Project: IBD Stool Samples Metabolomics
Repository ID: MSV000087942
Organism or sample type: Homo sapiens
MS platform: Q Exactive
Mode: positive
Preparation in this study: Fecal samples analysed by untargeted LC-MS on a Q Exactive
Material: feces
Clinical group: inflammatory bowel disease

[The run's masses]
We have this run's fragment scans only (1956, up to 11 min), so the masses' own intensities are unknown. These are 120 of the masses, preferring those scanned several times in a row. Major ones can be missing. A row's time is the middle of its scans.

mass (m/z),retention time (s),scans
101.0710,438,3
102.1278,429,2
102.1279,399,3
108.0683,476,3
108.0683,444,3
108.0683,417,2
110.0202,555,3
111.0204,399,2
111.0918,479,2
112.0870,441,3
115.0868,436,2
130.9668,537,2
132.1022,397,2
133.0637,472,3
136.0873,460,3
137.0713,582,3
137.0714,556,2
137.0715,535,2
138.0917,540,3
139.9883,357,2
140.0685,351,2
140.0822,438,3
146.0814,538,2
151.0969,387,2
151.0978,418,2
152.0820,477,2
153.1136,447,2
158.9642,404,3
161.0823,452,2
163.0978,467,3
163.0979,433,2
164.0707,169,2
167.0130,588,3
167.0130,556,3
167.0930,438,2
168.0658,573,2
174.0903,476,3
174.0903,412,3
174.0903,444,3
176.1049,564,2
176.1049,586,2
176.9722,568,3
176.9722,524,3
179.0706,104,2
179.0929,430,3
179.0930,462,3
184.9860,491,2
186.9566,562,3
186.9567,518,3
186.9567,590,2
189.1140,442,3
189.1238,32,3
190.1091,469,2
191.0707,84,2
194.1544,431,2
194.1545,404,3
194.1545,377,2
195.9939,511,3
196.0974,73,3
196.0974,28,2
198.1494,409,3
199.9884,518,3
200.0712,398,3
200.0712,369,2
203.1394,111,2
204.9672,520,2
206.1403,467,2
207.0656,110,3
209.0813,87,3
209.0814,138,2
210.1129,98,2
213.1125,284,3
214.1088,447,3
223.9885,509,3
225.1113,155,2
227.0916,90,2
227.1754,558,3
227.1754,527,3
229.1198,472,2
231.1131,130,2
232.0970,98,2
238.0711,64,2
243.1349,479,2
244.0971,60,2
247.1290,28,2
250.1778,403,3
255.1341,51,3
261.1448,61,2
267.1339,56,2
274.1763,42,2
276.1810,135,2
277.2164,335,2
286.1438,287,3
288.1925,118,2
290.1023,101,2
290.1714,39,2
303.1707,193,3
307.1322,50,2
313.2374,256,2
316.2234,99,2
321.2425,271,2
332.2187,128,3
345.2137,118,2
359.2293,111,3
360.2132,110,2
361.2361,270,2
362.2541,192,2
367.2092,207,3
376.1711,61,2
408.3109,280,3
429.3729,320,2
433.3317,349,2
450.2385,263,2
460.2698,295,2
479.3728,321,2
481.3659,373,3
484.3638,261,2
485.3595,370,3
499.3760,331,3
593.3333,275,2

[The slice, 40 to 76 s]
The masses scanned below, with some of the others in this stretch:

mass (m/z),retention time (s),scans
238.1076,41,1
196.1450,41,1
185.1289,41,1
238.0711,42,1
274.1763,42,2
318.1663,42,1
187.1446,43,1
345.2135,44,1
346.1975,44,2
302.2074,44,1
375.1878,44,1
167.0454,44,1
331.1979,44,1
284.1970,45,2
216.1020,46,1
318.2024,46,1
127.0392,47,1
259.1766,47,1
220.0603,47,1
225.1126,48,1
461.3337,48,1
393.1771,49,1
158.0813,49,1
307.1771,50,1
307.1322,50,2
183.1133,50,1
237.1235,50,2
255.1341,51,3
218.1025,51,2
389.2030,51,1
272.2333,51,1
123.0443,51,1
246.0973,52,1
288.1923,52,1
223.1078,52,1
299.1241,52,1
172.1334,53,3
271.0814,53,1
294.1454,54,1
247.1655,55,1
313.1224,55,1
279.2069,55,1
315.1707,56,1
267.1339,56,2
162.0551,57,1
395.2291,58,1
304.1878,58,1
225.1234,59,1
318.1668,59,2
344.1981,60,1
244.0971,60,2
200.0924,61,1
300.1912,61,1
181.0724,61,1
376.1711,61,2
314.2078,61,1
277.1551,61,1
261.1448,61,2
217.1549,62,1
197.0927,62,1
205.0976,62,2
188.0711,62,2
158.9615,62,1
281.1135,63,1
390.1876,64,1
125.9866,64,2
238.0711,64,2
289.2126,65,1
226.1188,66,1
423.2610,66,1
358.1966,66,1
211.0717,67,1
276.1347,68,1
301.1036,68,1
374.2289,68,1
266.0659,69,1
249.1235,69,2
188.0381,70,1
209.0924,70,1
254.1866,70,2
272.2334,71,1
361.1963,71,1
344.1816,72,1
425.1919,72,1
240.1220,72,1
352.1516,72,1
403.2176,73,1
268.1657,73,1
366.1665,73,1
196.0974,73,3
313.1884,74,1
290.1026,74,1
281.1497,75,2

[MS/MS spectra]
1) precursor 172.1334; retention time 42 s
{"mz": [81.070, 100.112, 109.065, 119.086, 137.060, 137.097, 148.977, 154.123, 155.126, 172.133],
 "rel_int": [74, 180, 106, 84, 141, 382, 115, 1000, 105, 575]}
The ion is C9H18NO2+. (p = 1.00).
Peaks: 81.070 C6H9+; 100.112 C6H14N+; 109.065 C7H9O+; 119.086 C9H11+; 137.097 C9H13O+; 154.123 C9H16NO+; 172.133 precursor
Structure candidates for C9H17NO2 [M+H]+, most likely first: gabapentin, NCC1(CC(=O)O)CCCCC1 0.48; something else 0.52

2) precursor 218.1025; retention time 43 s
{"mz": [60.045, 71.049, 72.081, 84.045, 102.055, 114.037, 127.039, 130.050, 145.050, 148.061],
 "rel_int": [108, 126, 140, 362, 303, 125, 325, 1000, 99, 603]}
Tentatively 2-(butanoylamino)pentanedioic acid, CCCC(=O)NC(CCC(=O)O)C(=O)O (C9H15NO5, [M+H]+). (p = 0.66).
Peaks: 60.045 C2H6NO+; 71.049 C4H7O+; 72.081 C4H10N+; 84.045 C4H6NO+; 102.055 C4H8NO2+; 127.039 C6H7O3+; 130.050 C5H8NO3+; 145.050 C6H9O4+; 148.061 C5H10NO4+
Structure candidates for C9H15NO5 [M+H]+, most likely first: 2-(butanoylamino)pentanedioic acid, CCCC(=O)NC(CCC(=O)O)C(=O)O 0.66; something else 0.34

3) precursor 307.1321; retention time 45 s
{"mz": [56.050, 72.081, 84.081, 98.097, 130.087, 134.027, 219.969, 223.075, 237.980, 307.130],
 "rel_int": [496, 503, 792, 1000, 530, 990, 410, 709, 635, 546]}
Tentative formulas, best first: C12H23N2O5S+, score 0.78. The first would be C12H22N2O5S as [M+H]+. Assuming C12H23N2O5S+: assigned ions: 223.075 C7H15N2O4S+, 134.027 C4H8NO2S+, 130.087 C6H12NO2+, 98.097 C6H12N+, 84.081 C5H10N+, 72.081 C4H10N+, 56.050 C3H6N+.

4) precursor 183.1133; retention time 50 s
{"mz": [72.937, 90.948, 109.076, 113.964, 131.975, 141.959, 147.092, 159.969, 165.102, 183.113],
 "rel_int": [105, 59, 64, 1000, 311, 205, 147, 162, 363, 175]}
Tentative composition C9H15N2O2+. This spectrum alone may not be enough to confirm it. Much of the strong signal is not assigned to this ion.

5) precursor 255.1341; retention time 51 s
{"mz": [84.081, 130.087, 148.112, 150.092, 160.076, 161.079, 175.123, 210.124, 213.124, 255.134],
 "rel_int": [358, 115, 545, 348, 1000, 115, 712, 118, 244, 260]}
[M+H]+ of C12H18N2O4; a weak lead is pyrraline, NC(CCCCn1c(C=O)ccc1CO)C(=O)O or something close to it. (p = 0.58).
Peaks: 84.081 C5H10N+; 130.087 C6H12NO2+; 148.112 C10H14N+; 150.092 C9H12NO+; 160.076 C10H10NO+; 175.123 C11H15N2+; 213.124 C10H17N2O3+; 255.134 precursor
Structure candidates for C12H18N2O4 [M+H]+, most likely first: pyrraline, NC(CCCCn1c(C=O)ccc1CO)C(=O)O 0.31; CCCCC(N)(C(=O)O)n1c(C=O)ccc1CO 0.12; something else 0.57

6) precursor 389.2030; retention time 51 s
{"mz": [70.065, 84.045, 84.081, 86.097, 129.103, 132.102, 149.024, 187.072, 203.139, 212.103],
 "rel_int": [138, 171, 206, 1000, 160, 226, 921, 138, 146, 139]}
C16H29N4O7+; most likely C16H28N4O7 as [M+H]+. No structure assigned. (p = 0.96).
Peaks: 70.065 C4H8N+; 84.045 C4H6NO+; 84.081 C5H10N+; 86.097 C5H12N+; 129.103 C6H13N2O+; 132.102 C6H14NO2+; 149.024 C8H5O3+; 187.072 C7H11N2O4+; 203.139 C9H19N2O3+; 212.103 C9H14N3O3+
Structure candidates for C16H28N4O7 [M+H]+, most likely first: Glu-Gln-Leu, CC(C)CC(NC(=O)C(CCC(N)=O)NC(=O)C(N)CCC(=O)O)C(=O)O 0.18; Gln-Glu-Leu, CC(C)CC(NC(=O)C(CCC(=O)O)NC(=O)C(N)CCC(N)=O)C(=O)O 0.06; Glu-Gln-Ile, CCC(C)C(NC(=O)C(CCC(N)=O)NC(=O)C(N)CCC(=O)O)C(=O)O 0.04; something else 0.72

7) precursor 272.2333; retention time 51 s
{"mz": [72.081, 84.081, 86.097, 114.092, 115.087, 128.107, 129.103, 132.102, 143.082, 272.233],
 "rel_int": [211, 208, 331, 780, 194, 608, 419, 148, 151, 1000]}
Tentative composition C14H30N3O2+. (p = 0.53).
Peaks: 72.081 C4H10N+; 84.081 C5H10N+; 86.097 C5H12N+; 114.092 C6H12NO+; 115.087 C5H11N2O+; 128.107 C7H14NO+; 129.103 C6H13N2O+; 132.102 C6H14NO2+; 143.082 C6H11N2O2+; 272.233 precursor

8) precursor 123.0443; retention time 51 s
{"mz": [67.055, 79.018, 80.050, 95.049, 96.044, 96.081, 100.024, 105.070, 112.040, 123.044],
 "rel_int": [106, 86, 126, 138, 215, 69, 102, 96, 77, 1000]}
The ion is C7H7O2+. May be an in-source fragment.

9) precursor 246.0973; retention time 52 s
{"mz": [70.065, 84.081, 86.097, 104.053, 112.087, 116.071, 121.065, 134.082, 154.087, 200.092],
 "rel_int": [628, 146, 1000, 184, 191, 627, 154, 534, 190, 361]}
C10H16NO6+; most likely C10H15NO6 as [M+H]+. No structure assigned. (p = 0.90). Class: Carboxylic acids and derivatives.
Peaks: 70.065 C4H8N+; 84.081 C5H10N+; 86.097 C5H12N+; 116.071 C5H10NO2+; 121.065 C8H9O+; 134.082 C5H12NO3+; 154.087 C8H12NO2+; 200.092 C9H14NO4+

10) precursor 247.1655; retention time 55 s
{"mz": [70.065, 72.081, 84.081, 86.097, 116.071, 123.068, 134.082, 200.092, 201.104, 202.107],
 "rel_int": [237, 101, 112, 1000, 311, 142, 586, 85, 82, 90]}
The ion is C11H23N2O4+. (p = 1.00).
Peaks: 70.065 C4H8N+; 72.081 C4H10N+; 84.081 C5H10N+; 86.097 C5H12N+; 116.071 C5H10NO2+; 123.068 C7H9NO+•; 134.082 C5H12NO3+; 202.107 C9H16NO4+

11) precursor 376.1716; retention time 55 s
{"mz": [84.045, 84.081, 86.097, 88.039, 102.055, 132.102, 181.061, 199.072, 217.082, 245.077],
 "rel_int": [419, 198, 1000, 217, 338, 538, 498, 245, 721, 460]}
C15H26N3O8+; most likely C15H25N3O8 as [M+H]+. No structure assigned. (p = 0.97).
Peaks: 84.045 C4H6NO+; 84.081 C5H10N+; 86.097 C5H12N+; 88.039 C3H6NO2+; 102.055 C4H8NO2+; 132.102 C6H14NO2+; 181.061 C8H9N2O3+; 199.072 C8H11N2O4+; 217.082 C8H13N2O5+; 245.077 C9H13N2O6+
Structure candidates for C15H25N3O8 [M+H]+, most likely first: Asp-Glu-Leu, CC(C)CC(NC(=O)C(CCC(=O)O)NC(=O)C(N)CC(=O)O)C(=O)O 0.10; Asp-Glu-Ile, CCC(C)C(NC(=O)C(CCC(=O)O)NC(=O)C(N)CC(=O)O)C(=O)O 0.07; Glu-Asp-Ile, CCC(C)C(NC(=O)C(CC(=O)O)NC(=O)C(N)CCC(=O)O)C(=O)O 0.04; something else 0.79

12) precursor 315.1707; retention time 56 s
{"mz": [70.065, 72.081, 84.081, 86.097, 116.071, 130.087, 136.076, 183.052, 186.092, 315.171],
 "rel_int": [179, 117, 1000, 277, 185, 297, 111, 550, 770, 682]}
Tentative composition C18H23N2O3+. This spectrum alone may not be enough to confirm it. (p = 0.67).
Peaks: 70.065 C4H8N+; 72.081 C4H10N+; 84.081 C5H10N+; 86.097 C5H12N+; 116.071 C5H10NO2+; 130.087 C6H12NO2+; 136.076 C8H10NO+; 186.092 C12H12NO+; 315.171 precursor

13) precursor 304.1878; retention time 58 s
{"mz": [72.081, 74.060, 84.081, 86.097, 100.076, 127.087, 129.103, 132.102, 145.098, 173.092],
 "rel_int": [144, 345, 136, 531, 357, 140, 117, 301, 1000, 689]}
C13H26N3O5+; most likely C13H25N3O5 as [M+H]+. No structure assigned. (p = 0.99).
Peaks: 72.081 C4H10N+; 74.060 C3H8NO+; 84.081 C5H10N+; 86.097 C5H12N+; 100.076 C5H10NO+; 127.087 C6H11N2O+; 129.103 C6H13N2O+; 132.102 C6H14NO2+; 145.098 C6H13N2O2+; 173.092 C7H13N2O3+
Structure candidates for C13H25N3O5 [M+H]+, most likely first: Thr-Ala-Ile, CCC(C)C(NC(=O)C(C)NC(=O)C(N)C(C)O)C(=O)O 0.09; Thr-Ala-Leu, CC(C)CC(NC(=O)C(C)NC(=O)C(N)C(C)O)C(=O)O 0.05; Ala-Thr-Ile, CCC(C)C(NC(=O)C(NC(=O)C(C)N)C(C)O)C(=O)O 0.03; something else 0.83

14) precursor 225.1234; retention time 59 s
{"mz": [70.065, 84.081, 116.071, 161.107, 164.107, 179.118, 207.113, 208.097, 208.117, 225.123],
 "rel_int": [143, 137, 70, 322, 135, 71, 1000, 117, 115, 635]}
C11H17N2O3+; most likely C11H16N2O3 as [M+H]+. No structure assigned. (p = 0.82).
Peaks: 70.065 C4H8N+; 84.081 C5H10N+; 116.071 C5H10NO2+; 161.107 C10H13N2+; 164.107 C10H14NO+; 179.118 C10H15N2O+; 207.113 C11H15N2O2+; 208.097 C11H14NO3+; 225.123 precursor

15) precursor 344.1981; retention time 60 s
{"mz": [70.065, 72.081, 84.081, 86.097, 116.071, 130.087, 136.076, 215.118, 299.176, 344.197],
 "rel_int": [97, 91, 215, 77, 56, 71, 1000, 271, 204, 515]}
Small ions: 136.076 C8H10NO+, 130.087 C6H12NO2+, 116.071 C5H10NO2+, 86.097 C5H12N+, 84.081 C5H10N+, 72.081 C4H10N+, 70.065 C4H8N+. Often a marker: 136.076 (tyrosine immonium), 84.081 (lysine or pipecolate immonium); isomers are possible.

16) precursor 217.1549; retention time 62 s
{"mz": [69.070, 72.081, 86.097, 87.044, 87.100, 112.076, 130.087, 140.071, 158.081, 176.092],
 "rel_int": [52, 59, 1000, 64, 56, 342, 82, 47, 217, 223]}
C10H21N2O3+; most likely C10H20N2O3 as [M+H]+. No structure assigned. (p = 0.98). Class: Carboxylic acids and derivatives.
Peaks: 69.070 C5H9+; 72.081 C4H10N+; 86.097 C5H12N+; 87.044 C4H7O2+; 112.076 C6H10NO+; 130.087 C6H12NO2+; 140.071 C7H10NO2+; 158.081 C7H12NO3+

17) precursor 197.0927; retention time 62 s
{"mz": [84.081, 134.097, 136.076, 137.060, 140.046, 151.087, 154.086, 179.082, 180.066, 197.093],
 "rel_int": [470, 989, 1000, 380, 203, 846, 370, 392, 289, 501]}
The ion is C9H13N2O3+. (p = 0.93).
Peaks: 84.081 C5H10N+; 136.076 C8H10NO+; 137.060 C8H9O2+; 151.087 C8H11N2O+; 154.086 C8H12NO2+; 179.082 C9H11N2O2+; 180.066 C9H10NO3+; 197.093 precursor

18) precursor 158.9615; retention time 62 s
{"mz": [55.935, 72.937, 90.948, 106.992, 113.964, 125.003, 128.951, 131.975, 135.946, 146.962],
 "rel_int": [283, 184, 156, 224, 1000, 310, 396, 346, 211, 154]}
Reads as salt cluster ion. (p = 0.80)

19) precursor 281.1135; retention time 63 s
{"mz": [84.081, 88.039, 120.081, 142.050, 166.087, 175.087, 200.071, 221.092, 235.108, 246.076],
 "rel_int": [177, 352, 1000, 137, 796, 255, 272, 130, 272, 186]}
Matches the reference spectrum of Asp-Phe. Formula C13H16N2O5, ion [M+H]+, structure NC(CC(=O)O)C(O)=NC(Cc1ccccc1)C(=O)O.
Peaks: 88.039 C3H6NO2+; 120.081 C8H10N+ phenylalanine immonium; 166.087 C9H12NO2+; 175.087 C10H11N2O+; 200.071 C12H10NO2+; 221.092 C11H13N2O3+ from *C(N)C(O)=NC(Cc1ccccc1)C(=O)O; 235.108 C12H15N2O3+; 246.076 C13H12NO4+

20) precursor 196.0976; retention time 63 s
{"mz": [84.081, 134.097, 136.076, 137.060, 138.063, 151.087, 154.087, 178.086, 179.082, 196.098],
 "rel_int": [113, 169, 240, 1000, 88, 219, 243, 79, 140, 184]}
Tentatively N-Acetyldopamine, CC(=O)NCCc1ccc(O)c(O)c1 (C10H13NO3, [M+H]+). A better scan would help confirm this. (p = 0.68).
Peaks: 84.081 C5H10N+; 134.097 C9H12N+; 136.076 C8H10NO+; 137.060 C8H9O2+; 154.087 C8H12NO2+; 178.086 C10H12NO2+; 196.098 precursor
Structure candidates for C10H13NO3 [M+H]+, most likely first: N-Acetyldopamine, CC(=O)NCCc1ccc(O)c(O)c1 0.68; something else 0.32

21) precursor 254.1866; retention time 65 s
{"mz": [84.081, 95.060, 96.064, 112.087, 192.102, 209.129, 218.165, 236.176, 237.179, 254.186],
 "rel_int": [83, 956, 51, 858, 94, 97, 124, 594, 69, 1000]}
C13H24N3O2+; most likely C13H23N3O2 as [M+H]+. No structure assigned. (p = 0.92).
Peaks: 84.081 C5H10N+; 95.060 C5H7N2+; 112.087 C5H10N3+; 209.129 C11H17N2O2+; 218.165 C13H20N3+; 236.176 C13H22N3O+; 254.186 precursor

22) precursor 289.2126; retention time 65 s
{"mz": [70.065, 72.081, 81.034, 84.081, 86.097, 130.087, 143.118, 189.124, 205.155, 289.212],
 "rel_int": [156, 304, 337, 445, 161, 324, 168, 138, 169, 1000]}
C14H29N2O4+; most likely C14H28N2O4 as [M+H]+. No structure assigned. (p = 0.90).
Peaks: 70.065 C4H8N+; 72.081 C4H10N+; 81.034 C5H5O+; 84.081 C5H10N+; 86.097 C5H12N+; 130.087 C6H12NO2+; 143.118 C7H15N2O+; 189.124 C8H17N2O3+; 205.155 C9H21N2O3+; 289.212 precursor

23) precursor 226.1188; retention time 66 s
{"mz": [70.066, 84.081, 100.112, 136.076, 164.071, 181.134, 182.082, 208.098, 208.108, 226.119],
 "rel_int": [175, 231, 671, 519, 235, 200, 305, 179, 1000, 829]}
Tentative composition C10H16N3O3+. (p = 0.83).
Peaks: 70.066 C4H8N+; 84.081 C5H10N+; 100.112 C6H14N+; 136.076 C8H10NO+; 164.071 C9H10NO2+; 182.082 C9H12NO3+; 208.108 C10H14N3O2+; 226.119 precursor

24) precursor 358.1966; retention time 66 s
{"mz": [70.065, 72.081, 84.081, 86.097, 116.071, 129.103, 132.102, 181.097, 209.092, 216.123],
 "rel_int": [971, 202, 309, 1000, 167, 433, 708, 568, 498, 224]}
C16H28N3O6+; most likely C16H27N3O6 as [M+H]+. No structure assigned. (p = 0.96).
Peaks: 70.065 C4H8N+; 72.081 C4H10N+; 84.081 C5H10N+; 86.097 C5H12N+; 116.071 C5H10NO2+; 129.103 C6H13N2O+; 132.102 C6H14NO2+; 181.097 C9H13N2O2+; 209.092 C10H13N2O3+; 216.123 C10H18NO4+
Structure candidates for C16H27N3O6 [M+H]+, most likely first: Glu-Pro-Ile, CCC(C)C(NC(=O)C1CCCN1C(=O)C(N)CCC(=O)O)C(=O)O 0.15; Glu-Pro-Leu, CC(C)CC(NC(=O)C1CCCN1C(=O)C(N)CCC(=O)O)C(=O)O 0.08; Glu-Ile-Pro, CCC(C)C(NC(=O)C(N)CCC(=O)O)C(=O)N1CCCC1C(=O)O 0.06; something else 0.71

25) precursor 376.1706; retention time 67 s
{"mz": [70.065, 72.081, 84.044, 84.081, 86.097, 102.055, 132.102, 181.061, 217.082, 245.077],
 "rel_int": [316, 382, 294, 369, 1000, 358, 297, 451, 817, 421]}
C15H26N3O8+; most likely C15H25N3O8 as [M+H]+. No structure assigned. (p = 0.93). Class: Polypeptides.
Peaks: 70.065 C4H8N+; 72.081 C4H10N+; 84.044 C4H6NO+; 84.081 C5H10N+; 86.097 C5H12N+; 102.055 C4H8NO2+; 132.102 C6H14NO2+; 181.061 C8H9N2O3+; 217.082 C8H13N2O5+; 245.077 C9H13N2O6+
Structure candidates for C15H25N3O8 [M+H]+, most likely first: Asp-Glu-Ile, CCC(C)C(NC(=O)C(CCC(=O)O)NC(=O)C(N)CC(=O)O)C(=O)O 0.12; Asp-Glu-Leu, CC(C)CC(NC(=O)C(CCC(=O)O)NC(=O)C(N)CC(=O)O)C(=O)O 0.10; Glu-Asp-Leu, CC(C)CC(NC(=O)C(CC(=O)O)NC(=O)C(N)CCC(=O)O)C(=O)O 0.03; something else 0.75

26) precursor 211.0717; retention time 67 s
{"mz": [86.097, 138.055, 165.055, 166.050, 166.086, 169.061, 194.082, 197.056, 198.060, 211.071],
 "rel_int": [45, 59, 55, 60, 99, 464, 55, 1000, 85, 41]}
C9H11N2O4+; most likely C9H10N2O4 as [M+H]+. No structure assigned. (p = 0.96).
Peaks: 138.055 C7H8NO2+; 166.050 C8H8NO3+; 169.061 C7H9N2O3+; 197.056 C8H9N2O4+; 211.071 precursor

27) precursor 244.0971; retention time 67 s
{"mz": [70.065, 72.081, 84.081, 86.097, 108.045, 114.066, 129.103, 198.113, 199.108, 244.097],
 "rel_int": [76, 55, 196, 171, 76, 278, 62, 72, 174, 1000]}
Tentative composition C14H14NO3+. A better scan would help confirm this.

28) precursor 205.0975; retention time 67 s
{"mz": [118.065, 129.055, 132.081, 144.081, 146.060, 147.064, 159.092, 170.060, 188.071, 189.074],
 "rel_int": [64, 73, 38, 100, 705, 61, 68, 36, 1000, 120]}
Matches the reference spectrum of Tryptophan. Formula C11H12N2O2, ion [M+H]+, structure OC(=O)C(N)Cc1c[nH]c2ccccc12. Alternative with the same formula: O=C(O)CNCc1c[nH]c2ccccc12.
Peaks: 118.065 C8H8N+; 132.081 C9H10N+; 144.081 C10H10N+; 146.060 C9H8NO+; 159.092 C10H11N2+; 170.060 C11H8NO+; 188.071 C11H10NO2+

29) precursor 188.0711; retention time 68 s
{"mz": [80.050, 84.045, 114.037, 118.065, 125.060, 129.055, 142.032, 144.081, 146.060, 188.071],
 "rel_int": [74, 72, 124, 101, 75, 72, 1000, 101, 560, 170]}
Elutes with scan 28, and the two masses fit one molecule, C11H12N2O2, as [M+H]+ there and [M+H-NH3]+ here. The ion is then C11H10NO2+.

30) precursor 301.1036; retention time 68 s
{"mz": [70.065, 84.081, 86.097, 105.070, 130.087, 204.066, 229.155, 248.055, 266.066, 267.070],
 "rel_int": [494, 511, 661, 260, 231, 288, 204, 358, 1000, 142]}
[M+NH4]+ of C12H13NO7; a weak lead is O=C(O)CCC(Nc1c(O)cccc1C(=O)O)C(=O)O or something close to it. (p = 0.56).
Peaks: 70.065 C4H8N+; 84.081 C5H10N+; 86.097 C5H12N+; 105.070 C8H9+; 130.087 C6H12NO2+; 204.066 C11H10NO3+; 248.055 C12H10NO5+; 266.066 C12H12NO6+
Structure candidates for C12H13NO7 [M+NH4]+, most likely first: O=C(O)CCC(Nc1c(O)cccc1C(=O)O)C(=O)O 0.27; O=C(O)CCC(Nc1cc(C(=O)O)ccc1O)C(=O)O 0.21; something else 0.52

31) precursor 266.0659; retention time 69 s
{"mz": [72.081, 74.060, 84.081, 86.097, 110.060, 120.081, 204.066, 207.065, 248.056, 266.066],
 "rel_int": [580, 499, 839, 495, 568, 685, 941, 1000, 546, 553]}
Elutes with scan 30, and the two masses fit one molecule, C12H13NO7, as [M+NH4]+ there and [M+H-H2O]+ here. That would make the ion C12H12NO6+.
Peaks: 110.060 C6H8NO+; 120.081 C8H10N+; 204.066 C11H10NO3+; 207.065 C11H11O4+; 248.056 C12H10NO5+; 266.066 precursor

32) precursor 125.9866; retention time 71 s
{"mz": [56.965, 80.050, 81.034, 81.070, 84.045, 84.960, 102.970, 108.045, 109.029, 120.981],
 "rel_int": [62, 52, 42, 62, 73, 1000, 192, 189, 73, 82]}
Reads as calcium adduct ion (CaC3H4NO2+). (p = 0.65)

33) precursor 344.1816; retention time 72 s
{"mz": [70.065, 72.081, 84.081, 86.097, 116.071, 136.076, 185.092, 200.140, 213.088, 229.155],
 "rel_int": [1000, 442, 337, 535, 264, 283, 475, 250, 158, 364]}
C15H26N3O6+; most likely C15H25N3O6 as [M+H]+. No structure assigned. (p = 0.94).
Peaks: 70.065 C4H8N+; 72.081 C4H10N+; 84.081 C5H10N+; 86.097 C5H12N+; 116.071 C5H10NO2+; 136.076 C8H10NO+; 185.092 C8H13N2O3+; 200.140 C9H18N3O2+; 213.088 C9H13N2O4+; 229.155 C11H21N2O3+

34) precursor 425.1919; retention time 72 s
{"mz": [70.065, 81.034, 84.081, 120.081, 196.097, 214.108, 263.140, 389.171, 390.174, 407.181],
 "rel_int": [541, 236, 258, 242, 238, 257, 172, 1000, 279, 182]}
C20H29N2O8+; most likely C20H28N2O8 as [M+H]+. No structure assigned. (p = 0.96). Class: Carboxylic acids and derivatives.
Peaks: 70.065 C4H8N+; 81.034 C5H5O+; 84.081 C5H10N+; 120.081 C8H10N+; 196.097 C10H14NO3+; 214.108 C10H16NO4+; 263.140 C14H19N2O3+; 389.171 C20H25N2O6+; 407.181 C20H27N2O7+
Structure candidates for C20H28N2O8 [M+H]+, most likely first: O=C(O)C(Cc1ccccc1)NC(=O)C1CCCN1CC(=O)C(O)C(O)C(O)CO (in silico) 0.10; O=C(O)C(Cc1ccccc1)NC(=O)C1CCCN1CC1(O)OC(CO)C(O)C1O (in silico) 0.09; something else 0.81

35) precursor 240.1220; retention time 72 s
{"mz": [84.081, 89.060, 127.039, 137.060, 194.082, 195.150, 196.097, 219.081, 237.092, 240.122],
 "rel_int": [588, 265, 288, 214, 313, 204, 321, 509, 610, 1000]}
Small ions: 137.060 C8H9O2+, 127.039 C6H7O3+, 89.060 C4H9O2+, 84.081 C5H10N+. Often a marker: 89.060 (polyethylene glycol unit), 84.081 (lysine or pipecolate immonium); isomers are possible.

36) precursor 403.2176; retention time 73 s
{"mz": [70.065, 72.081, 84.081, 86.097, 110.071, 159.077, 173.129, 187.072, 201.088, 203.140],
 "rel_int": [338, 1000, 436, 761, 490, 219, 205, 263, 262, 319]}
C17H31N4O7+; most likely C17H30N4O7 as [M+H]+. No structure assigned. A better scan would help confirm this. (p = 0.72).
Peaks: 70.065 C4H8N+; 72.081 C4H10N+; 84.081 C5H10N+; 86.097 C5H12N+; 110.071 C5H8N3+; 159.077 C6H11N2O3+; 173.129 C8H17N2O2+; 187.072 C7H11N2O4+; 201.088 C8H13N2O4+; 203.140 C9H19N2O3+

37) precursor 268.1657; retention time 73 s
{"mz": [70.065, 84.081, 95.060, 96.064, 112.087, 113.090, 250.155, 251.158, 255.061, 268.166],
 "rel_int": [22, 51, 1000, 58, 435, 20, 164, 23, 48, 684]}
C13H22N3O3+; most likely C13H21N3O3 as [M+H]+. No structure assigned. (p = 0.97).
Peaks: 84.081 C5H10N+; 95.060 C5H7N2+; 112.087 C5H10N3+; 250.155 C13H20N3O2+; 268.166 precursor
Structure candidates for C13H21N3O3 [M+H]+, most likely first: O=C(O)CCCCCCC(=O)NCCc1cnc[nH]1 (in silico) 0.18; something else 0.82

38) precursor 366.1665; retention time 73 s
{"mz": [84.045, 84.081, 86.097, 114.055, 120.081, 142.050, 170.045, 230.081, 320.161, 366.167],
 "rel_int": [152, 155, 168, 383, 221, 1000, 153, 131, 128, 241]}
Tentative composition C17H24N3O6+. (p = 0.57).
Peaks: 84.045 C4H6NO+; 84.081 C5H10N+; 86.097 C5H12N+; 114.055 C5H8NO2+; 120.081 C8H10N+; 142.050 C6H8NO3+; 170.045 C7H8NO4+; 230.081 C13H12NO3+; 320.161 C16H22N3O4+; 366.167 precursor

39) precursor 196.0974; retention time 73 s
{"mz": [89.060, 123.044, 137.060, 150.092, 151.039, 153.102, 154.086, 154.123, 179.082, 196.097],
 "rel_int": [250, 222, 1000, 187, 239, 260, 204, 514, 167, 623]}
Tentative composition C10H14NO3+. (p = 0.85).
Peaks: 89.060 C4H9O2+; 123.044 C7H7O2+; 137.060 C8H9O2+; 150.092 C9H12NO+; 151.039 C8H7O3+; 154.086 C8H12NO2+; 196.097 precursor
Structure candidates for C10H13NO3 [M+H]+, most likely first: N-Acetyldopamine, CC(=O)NCCc1ccc(O)c(O)c1 0.22; something else 0.78

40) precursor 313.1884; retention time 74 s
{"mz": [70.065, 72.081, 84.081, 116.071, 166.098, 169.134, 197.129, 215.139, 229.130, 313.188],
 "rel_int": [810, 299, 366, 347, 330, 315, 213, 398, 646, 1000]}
Small ions: 169.134 C9H17N2O+, 166.098 C8H12N3O+, 116.071 C5H10NO2+, 84.081 C5H10N+, 72.081 C4H10N+, 70.065 C4H8N+. Often a marker: 84.081 (lysine or pipecolate immonium), 70.065 (proline immonium); isomers are possible.

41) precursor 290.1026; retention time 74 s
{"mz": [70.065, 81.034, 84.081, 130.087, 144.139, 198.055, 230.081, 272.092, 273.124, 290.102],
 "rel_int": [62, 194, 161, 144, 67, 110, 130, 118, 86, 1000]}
The ion is C15H16NO5+. (p = 0.99).
Peaks: 70.065 C4H8N+; 81.034 C5H5O+; 84.081 C5H10N+; 198.055 C12H8NO2+; 230.081 C13H12NO3+; 272.092 C15H14NO4+; 290.102 precursor

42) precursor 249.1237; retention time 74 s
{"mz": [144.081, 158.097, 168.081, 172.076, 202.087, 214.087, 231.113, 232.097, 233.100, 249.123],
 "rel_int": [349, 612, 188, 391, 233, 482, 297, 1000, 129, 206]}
C13H17N2O3+; most likely C13H16N2O3 as [M+H]+. No structure assigned. (p = 0.78).
Peaks: 144.081 C10H10N+; 158.097 C11H12N+; 168.081 C12H10N+; 172.076 C11H10NO+; 202.087 C12H12NO2+; 214.087 C13H12NO2+; 231.113 C13H15N2O2+; 232.097 C13H14NO3+; 249.123 precursor
Structure candidates for C13H16N2O3 [M+H]+, most likely first: 2-amino-3-[2-(2-hydroxyethyl)-1H-indol-3-yl]propanoic acid, NC(Cc1c(CCO)[nH]c2ccccc12)C(=O)O 0.19; NC(CC12OCCC1Nc1ccccc12)C(=O)O 0.03; NC(CC12CCOC1Nc1ccccc12)C(=O)O 0.03; something else 0.75

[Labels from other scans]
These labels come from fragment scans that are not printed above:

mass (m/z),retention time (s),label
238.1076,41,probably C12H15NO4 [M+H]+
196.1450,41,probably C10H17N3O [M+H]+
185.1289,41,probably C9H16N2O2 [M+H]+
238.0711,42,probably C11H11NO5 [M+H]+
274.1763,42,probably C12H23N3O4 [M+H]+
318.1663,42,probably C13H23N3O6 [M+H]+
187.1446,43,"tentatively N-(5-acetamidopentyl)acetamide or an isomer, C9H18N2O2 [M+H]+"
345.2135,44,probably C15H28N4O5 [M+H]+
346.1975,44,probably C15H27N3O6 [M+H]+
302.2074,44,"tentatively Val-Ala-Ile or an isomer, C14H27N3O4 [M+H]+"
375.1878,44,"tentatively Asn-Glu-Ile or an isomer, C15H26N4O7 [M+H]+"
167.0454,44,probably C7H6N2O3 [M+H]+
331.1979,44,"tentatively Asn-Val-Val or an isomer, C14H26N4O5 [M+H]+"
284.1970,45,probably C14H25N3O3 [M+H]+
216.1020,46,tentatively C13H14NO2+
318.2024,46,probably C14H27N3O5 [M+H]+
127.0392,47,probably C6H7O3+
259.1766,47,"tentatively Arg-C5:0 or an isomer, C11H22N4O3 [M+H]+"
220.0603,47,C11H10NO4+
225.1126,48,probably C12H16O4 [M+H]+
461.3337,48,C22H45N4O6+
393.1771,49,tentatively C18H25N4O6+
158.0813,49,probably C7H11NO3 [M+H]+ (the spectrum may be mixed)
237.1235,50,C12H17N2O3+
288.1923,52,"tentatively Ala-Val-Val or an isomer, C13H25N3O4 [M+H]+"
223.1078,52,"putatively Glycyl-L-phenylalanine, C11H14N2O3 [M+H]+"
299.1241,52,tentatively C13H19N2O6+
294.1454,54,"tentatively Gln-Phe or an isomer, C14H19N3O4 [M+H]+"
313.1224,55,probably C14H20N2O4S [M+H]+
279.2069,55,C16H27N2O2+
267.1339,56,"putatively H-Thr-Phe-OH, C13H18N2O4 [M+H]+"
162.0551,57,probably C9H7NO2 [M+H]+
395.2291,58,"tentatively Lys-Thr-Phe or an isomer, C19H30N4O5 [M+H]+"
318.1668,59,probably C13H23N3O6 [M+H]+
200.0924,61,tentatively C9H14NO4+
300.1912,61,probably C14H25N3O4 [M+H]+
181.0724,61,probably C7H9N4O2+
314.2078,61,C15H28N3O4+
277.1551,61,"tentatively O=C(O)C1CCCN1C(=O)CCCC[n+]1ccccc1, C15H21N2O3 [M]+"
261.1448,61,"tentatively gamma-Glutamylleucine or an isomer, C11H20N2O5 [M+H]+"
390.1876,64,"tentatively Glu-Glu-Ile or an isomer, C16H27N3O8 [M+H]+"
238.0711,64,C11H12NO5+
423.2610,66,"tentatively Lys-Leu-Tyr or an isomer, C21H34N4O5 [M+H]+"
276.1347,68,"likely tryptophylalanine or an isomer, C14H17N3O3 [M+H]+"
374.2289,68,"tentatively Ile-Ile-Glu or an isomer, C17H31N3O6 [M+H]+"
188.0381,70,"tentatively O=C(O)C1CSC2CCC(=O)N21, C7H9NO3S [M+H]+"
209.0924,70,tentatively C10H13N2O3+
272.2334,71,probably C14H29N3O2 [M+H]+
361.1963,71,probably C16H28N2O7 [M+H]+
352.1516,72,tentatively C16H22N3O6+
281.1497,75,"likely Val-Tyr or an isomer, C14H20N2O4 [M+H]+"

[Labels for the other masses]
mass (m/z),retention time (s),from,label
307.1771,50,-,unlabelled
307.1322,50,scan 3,unlabelled
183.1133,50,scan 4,tentatively C9H15N2O2+ (the spectrum may be mixed)
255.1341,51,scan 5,"tentatively pyrraline or an isomer, C12H18N2O4 [M+H]+"
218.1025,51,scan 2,"tentatively 2-(butanoylamino)pentanedioic acid, C9H15NO5 [M+H]+"
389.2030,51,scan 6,probably C16H28N4O7 [M+H]+
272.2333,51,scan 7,tentatively C14H30N3O2+
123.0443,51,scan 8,probably C7H7O2+
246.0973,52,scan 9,probably C10H15NO6 [M+H]+
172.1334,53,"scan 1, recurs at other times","C9H18NO2+ (perhaps background, or a peak's tail)"
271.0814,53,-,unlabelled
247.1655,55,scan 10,C11H23N2O4+
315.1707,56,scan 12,tentatively C18H23N2O3+
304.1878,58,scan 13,probably C13H25N3O5 [M+H]+
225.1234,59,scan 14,probably C11H16N2O3 [M+H]+
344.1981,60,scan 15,unlabelled
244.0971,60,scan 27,tentatively C14H14NO3+
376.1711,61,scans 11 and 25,probably C15H25N3O8 [M+H]+
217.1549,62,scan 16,probably C10H20N2O3 [M+H]+
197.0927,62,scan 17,C9H13N2O3+
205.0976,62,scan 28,"putatively Tryptophan or an isomer, C11H12N2O2 [M+H]+"
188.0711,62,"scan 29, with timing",probably [M+H-NH3]+ of the molecule that gives 205.0976 (putatively Tryptophan or an isomer)
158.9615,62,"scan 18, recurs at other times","probably a salt cluster ion (perhaps background, or a peak's tail)"
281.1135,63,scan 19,"putatively Asp-Phe, C13H16N2O5 [M+H]+"
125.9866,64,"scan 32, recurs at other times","probably a calcium adduct ion (perhaps background, or a peak's tail)"
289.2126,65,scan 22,probably C14H28N2O4 [M+H]+
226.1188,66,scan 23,tentatively C10H16N3O3+
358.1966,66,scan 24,probably C16H27N3O6 [M+H]+
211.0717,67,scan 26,probably C9H10N2O4 [M+H]+
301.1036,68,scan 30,"tentatively O=C(O)CCC(Nc1c(O)cccc1C(=O)O)C(=O)O or an isomer, C12H13NO7 [M+NH4]+"
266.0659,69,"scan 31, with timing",probably [M+H-H2O]+ of the molecule that gives 301.1036 (tentatively O=C(O)CCC(Nc1c(O)cccc1C(=O)O)C(=O)O or an isomer)
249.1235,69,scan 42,probably C13H16N2O3 [M+H]+
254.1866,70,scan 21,probably C13H23N3O2 [M+H]+
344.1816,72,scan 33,probably C15H25N3O6 [M+H]+
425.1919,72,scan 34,probably C20H28N2O8 [M+H]+
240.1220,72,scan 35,unlabelled
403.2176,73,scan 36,probably C17H30N4O7 [M+H]+
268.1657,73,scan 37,probably C13H21N3O3 [M+H]+
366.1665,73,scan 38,tentatively C17H24N3O6+
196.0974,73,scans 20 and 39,"tentatively N-Acetyldopamine, C10H13NO3 [M+H]+"
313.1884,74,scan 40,unlabelled
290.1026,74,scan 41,C15H16NO5+

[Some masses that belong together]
- At 62 s, 2 masses probably come from one molecule, putatively Tryptophan or an isomer (C11H12N2O2): 205.0976 [M+H]+ and 188.0711 [M+H-NH3]+.
- At 68 s, 2 masses probably come from one molecule, tentatively O=C(O)CCC(Nc1c(O)cccc1C(=O)O)C(=O)O or an isomer (C12H13NO7): 301.1036 [M+NH4]+ and 266.0659 [M+H-H2O]+.